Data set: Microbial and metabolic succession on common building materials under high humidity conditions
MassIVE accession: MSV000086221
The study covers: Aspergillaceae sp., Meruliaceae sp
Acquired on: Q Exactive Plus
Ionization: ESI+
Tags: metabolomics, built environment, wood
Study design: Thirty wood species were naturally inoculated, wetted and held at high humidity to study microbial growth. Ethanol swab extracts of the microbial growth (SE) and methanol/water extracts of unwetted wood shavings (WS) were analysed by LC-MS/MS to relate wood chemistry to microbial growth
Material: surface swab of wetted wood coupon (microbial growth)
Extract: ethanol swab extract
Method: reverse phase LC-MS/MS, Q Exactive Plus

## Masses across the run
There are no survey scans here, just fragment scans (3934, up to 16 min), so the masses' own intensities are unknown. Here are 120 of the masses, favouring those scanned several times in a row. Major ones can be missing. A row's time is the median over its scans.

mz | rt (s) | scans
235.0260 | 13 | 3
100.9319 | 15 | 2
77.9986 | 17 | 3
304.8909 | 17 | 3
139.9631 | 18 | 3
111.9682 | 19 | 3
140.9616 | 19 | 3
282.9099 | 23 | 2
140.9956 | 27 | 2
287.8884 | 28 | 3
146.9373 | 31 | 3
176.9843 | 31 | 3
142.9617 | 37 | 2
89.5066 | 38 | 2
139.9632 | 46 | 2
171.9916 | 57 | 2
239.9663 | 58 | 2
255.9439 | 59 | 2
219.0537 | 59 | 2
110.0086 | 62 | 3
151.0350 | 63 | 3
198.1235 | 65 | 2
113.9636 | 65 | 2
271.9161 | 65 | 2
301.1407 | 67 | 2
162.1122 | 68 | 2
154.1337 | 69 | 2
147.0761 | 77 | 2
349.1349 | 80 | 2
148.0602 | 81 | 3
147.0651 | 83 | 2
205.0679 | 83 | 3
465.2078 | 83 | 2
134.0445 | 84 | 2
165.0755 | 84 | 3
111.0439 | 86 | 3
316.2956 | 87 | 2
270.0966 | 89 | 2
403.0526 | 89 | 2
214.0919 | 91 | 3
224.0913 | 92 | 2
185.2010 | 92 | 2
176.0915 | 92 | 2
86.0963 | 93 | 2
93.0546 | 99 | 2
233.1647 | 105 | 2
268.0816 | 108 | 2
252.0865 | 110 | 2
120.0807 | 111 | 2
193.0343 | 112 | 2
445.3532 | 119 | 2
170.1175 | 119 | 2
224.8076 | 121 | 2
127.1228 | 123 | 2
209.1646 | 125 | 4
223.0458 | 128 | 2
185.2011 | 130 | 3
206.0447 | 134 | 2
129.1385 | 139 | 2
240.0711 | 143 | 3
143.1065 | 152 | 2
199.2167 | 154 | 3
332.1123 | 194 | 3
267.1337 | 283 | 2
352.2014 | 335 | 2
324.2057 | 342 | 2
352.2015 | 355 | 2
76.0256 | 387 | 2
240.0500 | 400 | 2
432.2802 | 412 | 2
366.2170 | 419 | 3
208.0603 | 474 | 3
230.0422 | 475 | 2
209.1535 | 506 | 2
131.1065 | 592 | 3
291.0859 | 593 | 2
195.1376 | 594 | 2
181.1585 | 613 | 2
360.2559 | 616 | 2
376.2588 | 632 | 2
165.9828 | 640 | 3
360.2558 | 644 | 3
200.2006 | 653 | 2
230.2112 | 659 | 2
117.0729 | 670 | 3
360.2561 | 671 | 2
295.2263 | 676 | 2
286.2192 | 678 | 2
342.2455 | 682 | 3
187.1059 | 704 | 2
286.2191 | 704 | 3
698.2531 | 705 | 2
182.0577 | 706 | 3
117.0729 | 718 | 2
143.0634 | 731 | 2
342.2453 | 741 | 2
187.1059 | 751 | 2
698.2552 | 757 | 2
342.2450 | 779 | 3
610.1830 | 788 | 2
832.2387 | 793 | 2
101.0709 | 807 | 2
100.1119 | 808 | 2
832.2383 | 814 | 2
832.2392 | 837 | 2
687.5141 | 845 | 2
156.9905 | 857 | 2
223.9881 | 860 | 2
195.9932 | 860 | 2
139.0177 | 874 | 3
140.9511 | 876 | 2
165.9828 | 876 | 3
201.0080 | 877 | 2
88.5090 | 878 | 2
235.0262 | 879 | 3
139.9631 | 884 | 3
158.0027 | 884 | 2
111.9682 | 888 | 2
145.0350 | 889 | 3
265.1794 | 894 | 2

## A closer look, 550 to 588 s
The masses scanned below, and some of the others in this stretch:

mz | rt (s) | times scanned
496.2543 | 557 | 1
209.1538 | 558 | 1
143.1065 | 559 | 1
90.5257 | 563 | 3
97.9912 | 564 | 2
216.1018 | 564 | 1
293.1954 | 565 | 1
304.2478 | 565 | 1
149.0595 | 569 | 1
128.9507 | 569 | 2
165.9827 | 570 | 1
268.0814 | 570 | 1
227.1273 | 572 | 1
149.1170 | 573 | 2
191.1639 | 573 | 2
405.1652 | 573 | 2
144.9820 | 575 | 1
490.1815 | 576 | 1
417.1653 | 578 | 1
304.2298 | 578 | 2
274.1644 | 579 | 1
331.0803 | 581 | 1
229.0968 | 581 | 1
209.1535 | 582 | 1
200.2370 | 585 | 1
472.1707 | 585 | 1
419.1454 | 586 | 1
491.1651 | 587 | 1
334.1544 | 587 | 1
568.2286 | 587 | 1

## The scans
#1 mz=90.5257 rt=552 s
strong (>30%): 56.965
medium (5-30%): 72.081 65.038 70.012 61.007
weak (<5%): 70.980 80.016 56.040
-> Formula: undetermined. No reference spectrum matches.

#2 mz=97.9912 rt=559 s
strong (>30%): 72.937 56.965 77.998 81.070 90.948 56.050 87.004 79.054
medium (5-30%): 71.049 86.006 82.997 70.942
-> Formula: undetermined. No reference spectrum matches.

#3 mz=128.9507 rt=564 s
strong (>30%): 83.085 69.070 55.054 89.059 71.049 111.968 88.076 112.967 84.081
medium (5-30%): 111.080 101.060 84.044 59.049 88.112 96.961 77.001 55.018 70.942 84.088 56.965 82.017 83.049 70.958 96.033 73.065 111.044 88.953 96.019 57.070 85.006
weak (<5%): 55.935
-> Formula: undetermined. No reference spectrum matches.

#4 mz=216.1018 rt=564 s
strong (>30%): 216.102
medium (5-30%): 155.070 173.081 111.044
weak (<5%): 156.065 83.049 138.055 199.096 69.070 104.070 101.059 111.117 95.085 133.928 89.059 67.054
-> Mass differences fit C6H6 to 138.055. Best ion formula, uncertain: C13H14NO2+.

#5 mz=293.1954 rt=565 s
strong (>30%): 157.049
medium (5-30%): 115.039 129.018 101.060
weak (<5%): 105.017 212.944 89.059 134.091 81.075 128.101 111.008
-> Fragments with one fitting formula: 101.060 C5H9O2+. Formula: undetermined. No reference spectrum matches.

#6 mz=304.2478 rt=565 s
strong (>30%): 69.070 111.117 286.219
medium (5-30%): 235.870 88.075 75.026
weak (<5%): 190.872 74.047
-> [M+NH4]+ of C16H30O4; a weak lead is 2,2,4-Trimethyl-1,3-pentadienol diisobutyrate, CC(C)C(=O)OCC(C)(C)C(OC(=O)C(C)C)C(C)C or something close to it.
Chance of each structure for C16H30O4 [M+NH4]+: 2,2,4-Trimethyl-1,3-pentadienol diisobutyrate, CC(C)C(=O)OCC(C)(C)C(OC(=O)C(C)C)C(C)C, p=0.26; something else, p=0.74

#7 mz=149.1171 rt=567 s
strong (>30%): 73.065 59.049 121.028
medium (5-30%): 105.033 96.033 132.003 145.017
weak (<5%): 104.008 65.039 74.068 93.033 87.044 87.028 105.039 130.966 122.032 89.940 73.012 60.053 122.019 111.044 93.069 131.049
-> Likely formula C7H16O3 ([M+H]+, ion C7H17O3+).
Chance of each structure for C7H16O3 [M+H]+: 1-(1-methoxypropan-2-yloxy)propan-2-ol, COCC(C)OCC(C)O, p=0.08; 2-(2-methoxypropoxy)propan-1-ol, COC(C)COC(C)CO, p=0.03; 1-(2-methoxypropoxy)propan-2-ol, COC(C)COCC(C)O, p=0.03; something else, p=0.86

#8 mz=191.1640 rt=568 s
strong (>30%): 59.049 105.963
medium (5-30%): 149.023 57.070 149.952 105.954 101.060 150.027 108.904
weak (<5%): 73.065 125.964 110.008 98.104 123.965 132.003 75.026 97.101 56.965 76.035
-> Assigned ions: 59.049 C3H7O+, 57.070 C4H9+. Likely formula C10H22O3 ([M+H]+, ion C10H23O3+). Class: Organooxygen compounds.
Chance of each structure for C10H22O3 [M+H]+: 1-(1-butoxypropan-2-yloxy)propan-2-ol, CCCCOCC(C)OCC(C)O, p=0.20; 2-(2-butoxypropoxy)propan-1-ol, CCCCOC(C)COC(C)CO, p=0.04; something else, p=0.76

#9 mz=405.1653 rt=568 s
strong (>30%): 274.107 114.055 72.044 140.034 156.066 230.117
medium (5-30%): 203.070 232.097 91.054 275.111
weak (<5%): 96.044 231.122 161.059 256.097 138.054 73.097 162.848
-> Assigned product ions: 274.107 C15H16NO4+, 140.034 C6H6NO3+, 114.055 C5H8NO2+, 72.044 C3H6NO+. Level 4: C20H24N2O7 | [M+H]+.

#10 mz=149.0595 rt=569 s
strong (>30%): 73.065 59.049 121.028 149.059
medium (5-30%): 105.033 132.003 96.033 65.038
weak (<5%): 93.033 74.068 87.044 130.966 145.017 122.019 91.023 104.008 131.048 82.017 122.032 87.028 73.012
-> Mass differences fit C2H4 to 121.028. Peaks explained: 121.028 C7H5O2+, 105.033 C7H5O+. Ion formula C9H9O2+; adduct and structure open.

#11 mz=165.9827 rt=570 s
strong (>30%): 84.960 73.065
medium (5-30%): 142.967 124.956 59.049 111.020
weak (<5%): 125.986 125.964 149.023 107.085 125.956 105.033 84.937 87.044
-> Reads as inorganic or metal-containing ion.

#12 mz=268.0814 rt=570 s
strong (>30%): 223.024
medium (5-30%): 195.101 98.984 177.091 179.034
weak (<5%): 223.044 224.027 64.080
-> Mass differences fit C2H7N to 223.024. Fragment formulas: 223.024 C10H7O6+, 179.034 C9H7O4+, 177.091 C11H13O2+. Likely formula C12H10O6 ([M+NH4]+, ion C12H14NO6+).

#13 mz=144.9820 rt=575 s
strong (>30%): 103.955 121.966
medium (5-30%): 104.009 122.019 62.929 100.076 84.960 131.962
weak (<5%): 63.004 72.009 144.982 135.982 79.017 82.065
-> Reads as inorganic or metal-containing ion. This scan alone may not settle the call.

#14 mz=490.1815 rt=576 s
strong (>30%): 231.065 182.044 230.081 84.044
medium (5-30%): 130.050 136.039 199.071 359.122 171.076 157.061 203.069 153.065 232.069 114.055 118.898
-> Fragments with one fitting formula: 171.076 C7H11N2O3+, 153.065 C7H9N2O2+, 130.050 C5H8NO3+, 114.055 C5H8NO2+, 84.044 C4H6NO+. Formula candidates: C23H28N3O9+ 0.63. The first would be C23H27N3O9 as [M+H]+. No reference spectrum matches.

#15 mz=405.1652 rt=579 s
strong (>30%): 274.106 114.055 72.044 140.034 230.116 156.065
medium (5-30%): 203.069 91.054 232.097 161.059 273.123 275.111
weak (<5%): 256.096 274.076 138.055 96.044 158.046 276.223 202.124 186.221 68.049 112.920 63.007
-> Fragments with one fitting formula: 156.065 C7H10NO3+, 140.034 C6H6NO3+, 114.055 C5H8NO2+, 91.054 C7H7+, 72.044 C3H6NO+. Formula: undetermined. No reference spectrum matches.

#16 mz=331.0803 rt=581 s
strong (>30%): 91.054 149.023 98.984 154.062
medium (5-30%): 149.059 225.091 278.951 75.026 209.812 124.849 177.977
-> Ion formula C17H15O7+; adduct and structure open. This scan alone may not settle the call.

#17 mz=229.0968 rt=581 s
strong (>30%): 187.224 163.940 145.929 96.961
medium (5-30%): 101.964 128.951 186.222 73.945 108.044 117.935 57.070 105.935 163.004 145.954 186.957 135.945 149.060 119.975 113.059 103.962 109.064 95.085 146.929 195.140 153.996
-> Fragments with one fitting formula: 113.059 C6H9O2+, 109.064 C7H9O+, 108.044 C6H6NO+, 95.085 C7H11+, 57.070 C4H9+. Formula: undetermined. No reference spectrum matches.

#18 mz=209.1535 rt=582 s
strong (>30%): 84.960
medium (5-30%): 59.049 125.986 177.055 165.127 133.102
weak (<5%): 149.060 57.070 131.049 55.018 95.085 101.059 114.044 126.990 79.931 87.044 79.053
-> Ion formula C13H21O2+; adduct and structure open. This scan alone may not settle the call. Some main peaks are unassigned, so the spectrum may be mixed.

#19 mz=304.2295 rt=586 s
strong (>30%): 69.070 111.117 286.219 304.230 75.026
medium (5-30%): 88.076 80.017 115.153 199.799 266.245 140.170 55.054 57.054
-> Mass differences fit H2O to 286.219. Fragments with one fitting formula: 111.117 C8H15+, 88.076 C4H10NO+, 69.070 C5H9+, 55.054 C4H7+. Formula candidates: C16H34NO2S+ 0.18. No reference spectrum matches.

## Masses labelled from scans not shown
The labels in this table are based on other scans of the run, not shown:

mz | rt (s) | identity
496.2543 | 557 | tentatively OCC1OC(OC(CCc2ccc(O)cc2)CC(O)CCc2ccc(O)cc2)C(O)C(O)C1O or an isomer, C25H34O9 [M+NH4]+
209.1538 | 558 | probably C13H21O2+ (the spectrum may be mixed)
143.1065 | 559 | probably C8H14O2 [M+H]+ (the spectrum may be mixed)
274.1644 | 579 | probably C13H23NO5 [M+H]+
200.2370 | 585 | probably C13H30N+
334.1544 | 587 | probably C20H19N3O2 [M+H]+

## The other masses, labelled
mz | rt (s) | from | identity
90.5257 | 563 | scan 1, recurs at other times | unknown (perhaps background, or a peak's tail)
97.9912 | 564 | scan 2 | unknown
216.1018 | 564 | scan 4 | tentatively C13H14NO2+
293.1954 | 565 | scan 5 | unknown
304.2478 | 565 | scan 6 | tentatively 2,2,4-Trimethyl-1,3-pentadienol diisobutyrate or an isomer, C16H30O4 [M+NH4]+, usually a lab contaminant
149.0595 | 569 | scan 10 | probably C9H9O2+
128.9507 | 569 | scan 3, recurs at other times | unknown (perhaps background, or a peak's tail)
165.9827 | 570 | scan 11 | probably an inorganic or metal-containing ion
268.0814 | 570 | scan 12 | probably C12H10O6 [M+NH4]+
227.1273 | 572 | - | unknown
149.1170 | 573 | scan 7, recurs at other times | probably C7H16O3 [M+H]+ (perhaps background, or a peak's tail)
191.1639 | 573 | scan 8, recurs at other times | probably C10H22O3 [M+H]+ (perhaps background, or a peak's tail)
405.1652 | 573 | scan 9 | probably C20H24N2O7 [M+H]+
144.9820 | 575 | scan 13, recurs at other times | probably an inorganic or metal-containing ion (perhaps background, or a peak's tail)
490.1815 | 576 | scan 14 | unknown
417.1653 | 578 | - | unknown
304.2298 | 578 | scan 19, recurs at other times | unknown (perhaps background, or a peak's tail)
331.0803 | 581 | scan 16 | probably C17H15O7+
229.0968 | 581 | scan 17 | unknown
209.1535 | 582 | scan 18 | probably C13H21O2+ (the spectrum may be mixed)
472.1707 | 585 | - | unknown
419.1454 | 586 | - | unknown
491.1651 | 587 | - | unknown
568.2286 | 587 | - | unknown